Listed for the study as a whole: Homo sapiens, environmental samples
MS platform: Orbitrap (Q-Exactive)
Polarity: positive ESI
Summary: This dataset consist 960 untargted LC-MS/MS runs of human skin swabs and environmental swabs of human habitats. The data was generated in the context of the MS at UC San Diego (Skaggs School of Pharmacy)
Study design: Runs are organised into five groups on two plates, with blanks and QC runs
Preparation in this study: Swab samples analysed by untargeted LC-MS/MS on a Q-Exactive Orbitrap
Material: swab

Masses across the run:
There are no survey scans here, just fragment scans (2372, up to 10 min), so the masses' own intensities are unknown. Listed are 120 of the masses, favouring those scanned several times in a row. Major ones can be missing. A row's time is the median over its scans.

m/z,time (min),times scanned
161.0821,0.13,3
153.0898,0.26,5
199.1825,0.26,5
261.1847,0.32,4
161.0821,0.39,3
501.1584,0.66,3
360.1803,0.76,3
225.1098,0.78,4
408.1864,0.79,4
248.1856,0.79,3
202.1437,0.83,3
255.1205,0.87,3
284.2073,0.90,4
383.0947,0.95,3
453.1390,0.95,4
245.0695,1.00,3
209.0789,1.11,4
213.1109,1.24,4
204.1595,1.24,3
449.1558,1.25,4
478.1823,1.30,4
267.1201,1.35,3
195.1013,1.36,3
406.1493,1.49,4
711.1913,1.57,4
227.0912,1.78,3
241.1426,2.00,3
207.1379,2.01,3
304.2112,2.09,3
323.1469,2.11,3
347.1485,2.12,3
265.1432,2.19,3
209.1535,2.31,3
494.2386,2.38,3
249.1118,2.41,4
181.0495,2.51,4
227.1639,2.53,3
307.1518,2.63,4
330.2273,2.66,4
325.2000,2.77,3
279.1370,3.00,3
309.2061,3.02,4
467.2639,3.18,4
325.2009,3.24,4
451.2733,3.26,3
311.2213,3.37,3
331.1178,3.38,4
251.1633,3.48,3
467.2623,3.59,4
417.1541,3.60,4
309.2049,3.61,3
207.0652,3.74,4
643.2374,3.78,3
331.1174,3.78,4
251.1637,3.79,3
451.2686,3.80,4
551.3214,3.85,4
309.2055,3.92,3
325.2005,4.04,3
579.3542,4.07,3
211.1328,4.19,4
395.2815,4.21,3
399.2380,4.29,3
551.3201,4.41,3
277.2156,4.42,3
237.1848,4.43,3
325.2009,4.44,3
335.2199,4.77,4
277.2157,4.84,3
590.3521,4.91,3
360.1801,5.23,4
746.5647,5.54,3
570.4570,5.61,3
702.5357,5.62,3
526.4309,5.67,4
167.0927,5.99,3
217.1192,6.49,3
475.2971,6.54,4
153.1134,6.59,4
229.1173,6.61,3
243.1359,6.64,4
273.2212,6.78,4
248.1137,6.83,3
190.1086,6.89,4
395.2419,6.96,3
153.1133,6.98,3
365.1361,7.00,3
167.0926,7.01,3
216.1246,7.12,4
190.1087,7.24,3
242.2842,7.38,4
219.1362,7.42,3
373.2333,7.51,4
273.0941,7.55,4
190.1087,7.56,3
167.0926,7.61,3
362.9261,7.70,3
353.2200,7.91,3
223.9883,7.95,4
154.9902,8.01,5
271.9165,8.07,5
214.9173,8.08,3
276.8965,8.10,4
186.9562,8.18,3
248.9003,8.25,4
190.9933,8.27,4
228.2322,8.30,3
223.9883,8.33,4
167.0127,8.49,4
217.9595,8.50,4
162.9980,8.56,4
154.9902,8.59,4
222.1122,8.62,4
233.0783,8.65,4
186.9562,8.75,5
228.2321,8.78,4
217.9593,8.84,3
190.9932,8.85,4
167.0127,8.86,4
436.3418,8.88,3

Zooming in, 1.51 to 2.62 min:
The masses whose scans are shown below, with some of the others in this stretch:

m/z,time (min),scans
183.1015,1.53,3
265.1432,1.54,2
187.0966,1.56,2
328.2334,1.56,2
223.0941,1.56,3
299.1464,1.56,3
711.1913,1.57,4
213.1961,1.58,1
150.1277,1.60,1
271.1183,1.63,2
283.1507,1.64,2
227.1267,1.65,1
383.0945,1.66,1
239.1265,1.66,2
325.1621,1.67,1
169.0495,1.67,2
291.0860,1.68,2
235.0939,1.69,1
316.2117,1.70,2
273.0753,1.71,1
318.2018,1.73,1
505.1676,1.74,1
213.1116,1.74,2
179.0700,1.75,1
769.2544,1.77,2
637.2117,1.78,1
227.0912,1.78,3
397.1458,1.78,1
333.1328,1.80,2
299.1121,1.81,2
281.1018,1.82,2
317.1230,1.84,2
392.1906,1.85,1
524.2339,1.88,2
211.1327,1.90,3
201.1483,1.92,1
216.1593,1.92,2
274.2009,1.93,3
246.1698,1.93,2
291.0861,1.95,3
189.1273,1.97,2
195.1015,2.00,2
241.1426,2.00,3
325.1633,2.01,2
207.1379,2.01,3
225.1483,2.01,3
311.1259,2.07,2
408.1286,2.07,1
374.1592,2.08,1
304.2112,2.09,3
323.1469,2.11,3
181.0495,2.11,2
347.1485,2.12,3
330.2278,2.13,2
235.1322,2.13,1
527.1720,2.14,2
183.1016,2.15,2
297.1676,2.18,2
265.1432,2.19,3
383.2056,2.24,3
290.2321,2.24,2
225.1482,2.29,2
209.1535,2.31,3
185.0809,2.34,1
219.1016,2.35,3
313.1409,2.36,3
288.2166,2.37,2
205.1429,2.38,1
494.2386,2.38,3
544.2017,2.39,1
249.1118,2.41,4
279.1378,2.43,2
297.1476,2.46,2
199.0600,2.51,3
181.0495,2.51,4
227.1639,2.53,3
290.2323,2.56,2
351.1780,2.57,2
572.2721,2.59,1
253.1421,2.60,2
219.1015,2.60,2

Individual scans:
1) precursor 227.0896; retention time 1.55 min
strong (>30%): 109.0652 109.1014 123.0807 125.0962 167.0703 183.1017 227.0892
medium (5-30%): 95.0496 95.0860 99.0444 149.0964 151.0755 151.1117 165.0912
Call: C9H16NaO5+; most likely C9H16O5 as [M+Na]+. No structure assigned. Another ion of the same compound would help confirm this. Confidence 0.70.
Peaks: m/z 227.0892 precursor | m/z 167.0703 C9H11O3+ | m/z 151.0755 C9H11O2+ | m/z 109.1014 C8H13+ | m/z 109.0652 C7H9O+ | m/z 99.0444 C5H7O2+ | m/z 95.0860 C7H11+ | m/z 95.0496 C6H7O+

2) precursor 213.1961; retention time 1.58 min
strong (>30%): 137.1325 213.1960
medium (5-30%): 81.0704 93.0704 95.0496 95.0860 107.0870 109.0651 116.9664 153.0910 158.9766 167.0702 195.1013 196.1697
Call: Tentative composition C12H25N2O+.

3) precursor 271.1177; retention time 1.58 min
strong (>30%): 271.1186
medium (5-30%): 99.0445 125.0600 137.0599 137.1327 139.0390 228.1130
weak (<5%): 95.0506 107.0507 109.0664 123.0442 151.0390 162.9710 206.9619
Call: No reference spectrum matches. Formula: undetermined. Neutral losses: HNCO to 228.1130, C6H10O4 to 125.0600. Small ions: 139.0390 C7H7O3+, 137.1327 C10H17+, 125.0600 C7H9O2+, 123.0442 C7H7O2+, 99.0445 C5H7O2+.

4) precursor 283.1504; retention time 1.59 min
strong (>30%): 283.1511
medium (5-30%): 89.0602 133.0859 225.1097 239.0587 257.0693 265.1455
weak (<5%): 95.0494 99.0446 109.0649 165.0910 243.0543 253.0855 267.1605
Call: Tentative composition C13H24NaO5+. This scan alone may not settle the call. Confidence 0.81.
Peaks: m/z 283.1511 precursor | m/z 225.1097 C10H18NaO4+ (C3H6O lost) | m/z 165.0910 C10H13O2+ | m/z 109.0649 C7H9O+ | m/z 99.0446 C5H7O2+ | m/z 95.0494 C6H7O+ | m/z 89.0602 C4H9O2+

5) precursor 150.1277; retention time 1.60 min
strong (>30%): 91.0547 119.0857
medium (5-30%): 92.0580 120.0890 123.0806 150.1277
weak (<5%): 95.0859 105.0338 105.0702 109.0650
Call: Composition C10H16N+; not identified further. Confidence 1.00.
Peaks: m/z 150.1277 precursor | m/z 119.0857 C9H11+ (CH5N lost) | m/z 91.0547 C7H7+ (C3H9N lost)

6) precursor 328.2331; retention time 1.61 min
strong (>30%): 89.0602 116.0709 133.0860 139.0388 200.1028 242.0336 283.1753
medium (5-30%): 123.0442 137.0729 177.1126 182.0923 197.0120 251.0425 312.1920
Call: Tentative composition C14H34NO7+. This scan alone may not settle the call.

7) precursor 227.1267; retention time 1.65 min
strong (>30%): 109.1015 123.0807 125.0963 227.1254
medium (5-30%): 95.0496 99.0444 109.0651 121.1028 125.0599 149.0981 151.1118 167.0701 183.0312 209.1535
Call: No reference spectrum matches. Tentative formulas, best first: C12H19O4+ 0.68. If right, neutral C12H18O4, [M+H]+. If C12H19O4+: fragment formulas: 167.0701 C9H11O3+, 151.1118 C10H15O+, 125.0599 C7H9O2+, 109.1015 C8H13+, 109.0651 C7H9O+, 99.0444 C5H7O2+, 95.0496 C6H7O+.

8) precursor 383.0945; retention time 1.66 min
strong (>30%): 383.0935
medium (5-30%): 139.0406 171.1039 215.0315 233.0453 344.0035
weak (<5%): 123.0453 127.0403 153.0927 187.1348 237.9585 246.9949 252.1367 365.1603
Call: Tentative composition C15H20NaO10+. This scan alone may not settle the call.

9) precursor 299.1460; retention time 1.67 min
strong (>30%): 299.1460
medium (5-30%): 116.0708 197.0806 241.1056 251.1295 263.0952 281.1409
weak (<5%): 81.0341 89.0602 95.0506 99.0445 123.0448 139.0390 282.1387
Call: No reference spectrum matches. Formula: undetermined. Small ions: 116.0708 C5H10NO2+, 99.0445 C5H7O2+, 89.0602 C4H9O2+, 81.0341 C5H5O+. Commonly read as 89.0602 (polyethylene glycol unit), though other structures fit.

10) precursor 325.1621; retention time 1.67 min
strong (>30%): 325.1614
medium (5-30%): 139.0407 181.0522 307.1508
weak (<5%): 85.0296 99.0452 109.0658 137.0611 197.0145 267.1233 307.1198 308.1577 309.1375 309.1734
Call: C15H26NaO6+; most likely C15H26O6 as [M+Na]+. No structure assigned.

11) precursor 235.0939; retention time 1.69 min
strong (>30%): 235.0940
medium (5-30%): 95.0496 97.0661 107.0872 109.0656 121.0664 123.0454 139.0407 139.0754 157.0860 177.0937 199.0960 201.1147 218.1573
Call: Composition C11H16NaO4+; not identified further. This scan alone may not settle the call.

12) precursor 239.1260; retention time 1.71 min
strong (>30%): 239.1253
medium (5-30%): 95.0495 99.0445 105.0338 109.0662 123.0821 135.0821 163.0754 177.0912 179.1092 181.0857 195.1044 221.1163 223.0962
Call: Tentative composition C11H20NaO4+. This scan alone may not settle the call.

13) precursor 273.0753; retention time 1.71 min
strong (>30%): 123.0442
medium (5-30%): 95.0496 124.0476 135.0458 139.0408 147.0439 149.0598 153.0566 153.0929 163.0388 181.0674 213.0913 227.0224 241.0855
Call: Composition C15H13O5+; not identified further. Confidence 0.97.
Peaks: m/z 163.0388 C9H7O3+ | m/z 149.0598 C9H9O2+ | m/z 147.0439 C9H7O2+ | m/z 123.0442 C7H7O2+ | m/z 95.0496 C6H7O+

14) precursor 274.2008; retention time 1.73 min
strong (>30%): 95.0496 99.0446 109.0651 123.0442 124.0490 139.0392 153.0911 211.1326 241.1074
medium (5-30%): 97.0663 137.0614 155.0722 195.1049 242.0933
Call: Tentative composition C14H28NO4+. This scan alone may not settle the call.

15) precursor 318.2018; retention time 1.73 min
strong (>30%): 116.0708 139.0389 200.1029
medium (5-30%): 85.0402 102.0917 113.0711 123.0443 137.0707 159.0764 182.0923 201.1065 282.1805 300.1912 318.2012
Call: Tentative composition C14H28N3O5+. Confidence 0.61.
Peaks: m/z 318.2012 precursor | m/z 300.1912 C14H26N3O4+ (H2O lost) | m/z 282.1805 C14H24N3O3+ (2 H2O lost) | m/z 200.1029 C8H14N3O3+ | m/z 159.0764 C6H11N2O3+ | m/z 139.0389 C7H7O3+ | m/z 137.0707 C7H9N2O+ | m/z 123.0443 C7H7O2+ | m/z 116.0708 C5H10NO2+ | m/z 113.0711 C5H9N2O+ | m/z 102.0917 C5H12NO+ | m/z 85.0402 C3H5N2O+

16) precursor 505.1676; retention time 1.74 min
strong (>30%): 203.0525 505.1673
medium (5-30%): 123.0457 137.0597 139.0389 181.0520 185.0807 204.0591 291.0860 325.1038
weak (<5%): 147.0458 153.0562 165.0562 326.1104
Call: [M+Na]+ of C23H30O11; a weak lead is Hovetrichoside A, COc1cc(C(CO)C(OC2OC(CO)C(O)C(O)C2O)c2ccc(O)c(OC)c2)ccc1O or something close to it. Confidence 0.62.
Peaks: m/z 505.1673 precursor | m/z 325.1038 C17H18NaO5+ | m/z 291.0860 C15H15O6+ | m/z 203.0525 C6H12NaO6+ | m/z 185.0807 C9H13O4+ | m/z 139.0389 C7H7O3+ | m/z 137.0597 C8H9O2+

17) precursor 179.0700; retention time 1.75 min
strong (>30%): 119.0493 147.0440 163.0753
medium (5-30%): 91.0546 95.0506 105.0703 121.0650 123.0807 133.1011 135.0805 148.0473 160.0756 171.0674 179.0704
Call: Composition C10H11O3+; not identified further. Confidence 1.00.
Peaks: m/z 179.0704 precursor | m/z 147.0440 C9H7O2+ (CH4O lost) | m/z 121.0650 C8H9O+ (C2H2O2 lost) | m/z 119.0493 C8H7O+ (C2H4O2 lost) | m/z 105.0703 C8H9+ (C2H2O3 lost) | m/z 91.0546 C7H7+ (C3H4O3 lost)

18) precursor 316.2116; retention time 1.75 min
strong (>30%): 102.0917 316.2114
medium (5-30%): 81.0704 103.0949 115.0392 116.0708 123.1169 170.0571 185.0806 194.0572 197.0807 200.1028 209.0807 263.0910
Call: C16H30NO5+; most likely C16H29NO5 as [M+H]+. No structure assigned. Confidence 0.84.
Candidates for C16H29NO5 [M+H]+, with the chance of each: COC(=O)CCC(=O)OCCN1C(C)(C)CC(O)CC1(C)C, p=13% | not listed, p=87%
Peaks: m/z 316.2114 precursor | m/z 185.0806 C9H13O4+ | m/z 123.1169 C9H15+ | m/z 116.0708 C5H10NO2+ | m/z 115.0392 C5H7O3+ | m/z 102.0917 C5H12NO+ | m/z 81.0704 C6H9+

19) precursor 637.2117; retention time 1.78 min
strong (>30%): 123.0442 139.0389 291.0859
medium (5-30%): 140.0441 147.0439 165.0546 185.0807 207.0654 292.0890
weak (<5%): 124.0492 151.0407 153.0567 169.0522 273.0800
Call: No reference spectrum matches. Formula: undetermined. Small ions: 139.0389 C7H7O3+, 123.0442 C7H7O2+.

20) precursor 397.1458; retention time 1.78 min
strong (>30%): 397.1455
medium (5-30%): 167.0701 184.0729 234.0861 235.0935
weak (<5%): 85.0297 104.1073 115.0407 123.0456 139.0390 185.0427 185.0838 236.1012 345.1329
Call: C17H26NaO9+; most likely C17H26O9 as [M+Na]+. No structure assigned. Confidence 0.77.
Candidates for C17H26O9 [M+Na]+, with the chance of each: Dihydrosyringin, COc1cc(CCCO)cc(OC)c1OC1OC(CO)C(O)C(O)C1O, p=25% | not listed, p=75%
Peaks: m/z 397.1455 precursor | m/z 235.0935 C11H16NaO4+ | m/z 234.0861 C11H15NaO4+• | m/z 185.0427 C6H10NaO5+ | m/z 167.0701 C9H11O3+ | m/z 139.0390 C7H7O3+

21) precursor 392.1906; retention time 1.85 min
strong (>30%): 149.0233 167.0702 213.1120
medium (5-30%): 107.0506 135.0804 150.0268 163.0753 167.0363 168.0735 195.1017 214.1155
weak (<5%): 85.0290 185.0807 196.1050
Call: Comes out with scan 20, and together they fit one molecule, C17H26O9, as [M+Na]+ there and [M+NH4]+ here. [M+NH4]+ of C17H26O9; a weak lead is Dihydrosyringin, COc1cc(CCCO)cc(OC)c1OC1OC(CO)C(O)C(O)C1O or something close to it. Confidence 0.62. Class: Organooxygen compounds.
Peaks: m/z 213.1120 C11H17O4+ | m/z 195.1017 C11H15O3+ | m/z 185.0807 C9H13O4+ | m/z 167.0702 C9H11O3+ | m/z 163.0753 C10H11O2+ | m/z 149.0233 C8H5O3+ | m/z 85.0290 C4H5O2+

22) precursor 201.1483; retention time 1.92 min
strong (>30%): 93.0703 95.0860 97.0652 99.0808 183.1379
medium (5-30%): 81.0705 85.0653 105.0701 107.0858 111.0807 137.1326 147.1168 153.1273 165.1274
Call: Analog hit: 3-hydroxylauric acid | CCCCCCCCCC(O)CC(=O)O | [M+H-H2O]+ | delta +1.9793 | +O -CH2. Ion formula C11H21O3+. Treat the relationship as a lead only.
Peaks: m/z 183.1379 C11H19O2+ (H2O lost) | m/z 165.1274 C11H17O+ (2 H2O lost) | m/z 137.1326 C10H17+ (CH2O2 + H2O lost) | m/z 111.0807 C7H11O+ (C4H10O2 lost) | m/z 107.0858 C8H11+ | m/z 99.0808 C6H11O+ | m/z 97.0652 C6H9O+ | m/z 95.0860 C7H11+ | m/z 93.0703 C7H9+ | m/z 85.0653 C5H9O+ | m/z 81.0705 C6H9+

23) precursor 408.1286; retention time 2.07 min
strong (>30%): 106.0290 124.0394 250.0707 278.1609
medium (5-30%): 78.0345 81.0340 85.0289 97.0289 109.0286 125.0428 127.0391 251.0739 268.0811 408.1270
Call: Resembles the [M+H]+ spectrum of Poliothrysoside (O=C(OCC1OC(Oc2ccc(O)cc2CO)C(O)C(O)C1O)c1ccccc1, m/z 407.1337); the precursor differs by +N -CH. Formula C19H21NO9, [M+H]+. The formula is firmer than the structure.
Peaks: m/z 408.1270 precursor | m/z 268.0811 C12H14NO6+ | m/z 250.0707 C12H12NO5+ | m/z 127.0391 C6H7O3+ | m/z 124.0394 C6H6NO2+ | m/z 109.0286 C6H5O2+ | m/z 106.0290 C6H4NO+ | m/z 97.0289 C5H5O2+ | m/z 85.0289 C4H5O2+ | m/z 81.0340 C5H5O+ | m/z 78.0345 C5H4N+

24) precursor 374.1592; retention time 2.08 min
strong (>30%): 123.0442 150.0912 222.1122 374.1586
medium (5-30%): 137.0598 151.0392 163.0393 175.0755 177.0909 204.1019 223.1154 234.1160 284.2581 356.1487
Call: C20H24NO6+; most likely C20H23NO6 as [M+H]+. No structure assigned. Confidence 0.92.
Peaks: m/z 374.1586 precursor | m/z 356.1487 C20H22NO5+ (H2O lost) | m/z 222.1122 C12H16NO3+ | m/z 204.1019 C12H14NO2+ | m/z 177.0909 C11H13O2+ | m/z 175.0755 C11H11O2+ | m/z 163.0393 C9H7O3+ | m/z 151.0392 C8H7O3+ | m/z 150.0912 C9H12NO+ | m/z 137.0598 C8H9O2+ | m/z 123.0442 C7H7O2+

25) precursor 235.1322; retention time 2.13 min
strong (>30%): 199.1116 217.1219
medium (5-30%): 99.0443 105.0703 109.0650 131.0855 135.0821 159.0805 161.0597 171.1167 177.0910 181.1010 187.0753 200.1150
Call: Composition C14H19O3+; not identified further. Confidence 1.00.
Peaks: m/z 217.1219 C14H17O2+ (H2O lost) | m/z 199.1116 C14H15O+ (2 H2O lost) | m/z 187.0753 C12H11O2+ | m/z 181.1010 C14H13+ (3 H2O lost) | m/z 177.0910 C11H13O2+ (C3H6O lost) | m/z 171.1167 C13H15+ (CH2O2 + H2O lost) | m/z 161.0597 C10H9O2+ (C4H10O lost) | m/z 159.0805 C11H11O+ (C3H8O2 lost) | m/z 131.0855 C10H11+ | m/z 109.0650 C7H9O+ | m/z 105.0703 C8H9+ | m/z 99.0443 C5H7O2+

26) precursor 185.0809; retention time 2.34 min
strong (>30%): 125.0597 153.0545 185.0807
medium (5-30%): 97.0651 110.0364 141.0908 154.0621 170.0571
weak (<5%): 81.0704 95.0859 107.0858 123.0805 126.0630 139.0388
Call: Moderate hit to 3,4,5-Trimethoxyphenol, COc1cc(O)cc(OC)c1OC; C9H12O4 as [M+H]+. The formula is firmer than the structure.
Peaks: m/z 185.0807 precursor | m/z 154.0621 C8H10O3+• | m/z 153.0545 C8H9O3+ (CH4O lost) | m/z 139.0388 C7H7O3+ (C2H6O lost) | m/z 125.0597 C7H9O2+ (C2H4O2 lost)

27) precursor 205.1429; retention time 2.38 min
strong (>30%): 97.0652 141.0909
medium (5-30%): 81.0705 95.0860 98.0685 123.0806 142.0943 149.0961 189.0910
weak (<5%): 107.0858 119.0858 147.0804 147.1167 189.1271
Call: C10H21O4+; most likely C10H20O4 as [M+H]+. No structure assigned. Confidence 0.96.
Peaks: m/z 141.0909 C8H13O2+ | m/z 119.0858 C9H11+ | m/z 107.0858 C8H11+ | m/z 97.0652 C6H9O+ | m/z 95.0860 C7H11+ | m/z 81.0705 C6H9+

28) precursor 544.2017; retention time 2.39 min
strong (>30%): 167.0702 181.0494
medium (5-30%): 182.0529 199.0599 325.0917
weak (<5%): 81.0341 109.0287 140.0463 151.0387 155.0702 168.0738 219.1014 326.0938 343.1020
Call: C24H34NO13+; most likely C24H30O13 as [M+NH4]+. No structure assigned. Confidence 1.00.
Candidates for C24H30O13 [M+NH4]+, with the chance of each: COc1cc(C(=O)OCC2OC(Oc3c(OC)cc(CO)cc3OC)C(O)C(O)C2O)cc(OC)c1O (in silico), p=18% | COc1cc(COC2OC(COC(=O)c3cc(OC)c(O)c(OC)c3)C(O)C(O)C2O)cc(OC)c1O (in silico), p=3% | not listed, p=79%
Peaks: m/z 343.1020 C15H19O9+ | m/z 325.0917 C15H17O8+ | m/z 199.0599 C9H11O5+ | m/z 181.0494 C9H9O4+ | m/z 167.0702 C9H11O3+ | m/z 155.0702 C8H11O3+

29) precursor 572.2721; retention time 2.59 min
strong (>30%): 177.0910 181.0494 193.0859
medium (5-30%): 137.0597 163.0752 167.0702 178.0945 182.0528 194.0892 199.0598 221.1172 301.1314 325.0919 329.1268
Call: C27H42NO12+; most likely C27H38O12 as [M+NH4]+. No structure assigned. Confidence 0.98.
Peaks: m/z 325.0919 C15H17O8+ | m/z 221.1172 C13H17O3+ | m/z 199.0598 C9H11O5+ | m/z 193.0859 C11H13O3+ | m/z 181.0494 C9H9O4+ | m/z 177.0910 C11H13O2+ | m/z 167.0702 C9H11O3+ | m/z 163.0752 C10H11O2+ | m/z 137.0597 C8H9O2+

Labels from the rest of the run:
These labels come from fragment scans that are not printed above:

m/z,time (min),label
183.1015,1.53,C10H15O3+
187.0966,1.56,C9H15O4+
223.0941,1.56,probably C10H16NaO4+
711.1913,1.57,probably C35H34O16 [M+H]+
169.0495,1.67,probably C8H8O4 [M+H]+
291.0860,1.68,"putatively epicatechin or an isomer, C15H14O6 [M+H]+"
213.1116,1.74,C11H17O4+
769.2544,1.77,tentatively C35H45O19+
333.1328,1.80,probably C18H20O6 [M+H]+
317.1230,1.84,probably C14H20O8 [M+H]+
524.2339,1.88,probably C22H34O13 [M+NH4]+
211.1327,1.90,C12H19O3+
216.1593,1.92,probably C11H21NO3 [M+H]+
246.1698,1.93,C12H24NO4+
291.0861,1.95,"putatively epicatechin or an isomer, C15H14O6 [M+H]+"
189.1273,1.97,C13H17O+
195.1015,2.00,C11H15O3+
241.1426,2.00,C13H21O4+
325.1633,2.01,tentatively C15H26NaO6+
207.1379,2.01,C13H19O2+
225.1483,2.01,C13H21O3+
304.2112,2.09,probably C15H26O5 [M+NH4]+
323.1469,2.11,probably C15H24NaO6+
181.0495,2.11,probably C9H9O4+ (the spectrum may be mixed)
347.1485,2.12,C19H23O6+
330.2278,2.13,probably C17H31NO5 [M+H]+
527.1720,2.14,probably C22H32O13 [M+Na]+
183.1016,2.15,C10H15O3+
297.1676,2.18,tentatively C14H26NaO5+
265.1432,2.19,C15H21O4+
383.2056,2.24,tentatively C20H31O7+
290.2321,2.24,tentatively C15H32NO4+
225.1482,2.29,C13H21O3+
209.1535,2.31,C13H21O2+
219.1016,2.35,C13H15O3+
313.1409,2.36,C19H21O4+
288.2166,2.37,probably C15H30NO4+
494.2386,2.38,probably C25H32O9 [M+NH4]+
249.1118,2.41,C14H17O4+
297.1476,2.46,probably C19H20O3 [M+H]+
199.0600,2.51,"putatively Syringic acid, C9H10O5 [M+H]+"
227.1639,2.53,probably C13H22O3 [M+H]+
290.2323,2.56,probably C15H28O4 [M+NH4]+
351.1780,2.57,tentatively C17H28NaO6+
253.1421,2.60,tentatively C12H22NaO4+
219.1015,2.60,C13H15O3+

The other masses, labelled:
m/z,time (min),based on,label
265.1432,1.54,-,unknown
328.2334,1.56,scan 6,tentatively C14H34NO7+
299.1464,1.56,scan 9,unknown
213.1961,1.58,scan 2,tentatively C12H25N2O+
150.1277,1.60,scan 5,C10H16N+
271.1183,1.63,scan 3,unknown
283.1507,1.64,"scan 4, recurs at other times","tentatively C13H24NaO5+ (perhaps background, or a peak's tail)"
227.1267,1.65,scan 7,unknown
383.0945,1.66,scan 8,tentatively C15H20NaO10+
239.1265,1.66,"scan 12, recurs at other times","tentatively C11H20NaO4+ (perhaps background, or a peak's tail)"
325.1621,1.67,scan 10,probably C15H26O6 [M+Na]+
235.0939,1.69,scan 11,probably C11H16NaO4+
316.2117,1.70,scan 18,probably C16H29NO5 [M+H]+
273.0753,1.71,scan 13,C15H13O5+
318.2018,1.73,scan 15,tentatively C14H28N3O5+
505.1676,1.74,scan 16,"tentatively Hovetrichoside A or an isomer, C23H30O11 [M+Na]+"
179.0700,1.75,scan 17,C10H11O3+
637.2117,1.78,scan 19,unknown
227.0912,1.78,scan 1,probably C9H16O5 [M+Na]+
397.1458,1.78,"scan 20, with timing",probably [M+Na]+ of the molecule that gives 392.1906 (tentatively Dihydrosyringin or an isomer)
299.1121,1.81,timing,probably [M+H-H2O]+ of the molecule that gives 317.1230 (C14H20O8)
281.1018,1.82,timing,probably [M+H-2H2O]+ of the molecule that gives 317.1230 (C14H20O8)
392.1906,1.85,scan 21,"tentatively Dihydrosyringin or an isomer, C17H26O9 [M+NH4]+"
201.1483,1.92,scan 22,C11H21O3+
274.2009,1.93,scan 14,tentatively C14H28NO4+
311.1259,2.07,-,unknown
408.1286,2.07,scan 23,probably C19H21NO9 [M+H]+
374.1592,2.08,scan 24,probably C20H23NO6 [M+H]+
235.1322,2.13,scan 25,C14H19O3+
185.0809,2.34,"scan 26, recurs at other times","tentatively 3,4,5-Trimethoxyphenol or an isomer, C9H12O4 [M+H]+ (perhaps background, or a peak's tail)"
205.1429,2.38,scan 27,probably C10H20O4 [M+H]+
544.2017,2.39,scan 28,probably C24H30O13 [M+NH4]+
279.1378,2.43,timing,probably [M+H-H2O]+ of the molecule that gives 297.1476 (C19H20O3)
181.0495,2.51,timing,probably [M+H-H2O]+ of the molecule that gives 199.0600 (putatively Syringic acid)
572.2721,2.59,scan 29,probably C27H38O12 [M+NH4]+

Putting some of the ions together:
- At 1.84 min, 3 masses probably come from one molecule, C14H20O8: 317.1230 [M+H]+, 299.1121 [M+H-H2O]+ and 281.1018 [M+H-2H2O]+.
- At 1.85 min, 2 masses probably come from one molecule, tentatively Dihydrosyringin or an isomer (C17H26O9): 392.1906 [M+NH4]+ and 397.1458 [M+Na]+.
- At 2.46 min, 2 masses probably come from one molecule, C19H20O3: 297.1476 [M+H]+ and 279.1378 [M+H-H2O]+.
- At 2.51 min, 2 masses probably come from one molecule, putatively Syringic acid (C9H10O5): 199.0600 [M+H]+ and 181.0495 [M+H-H2O]+.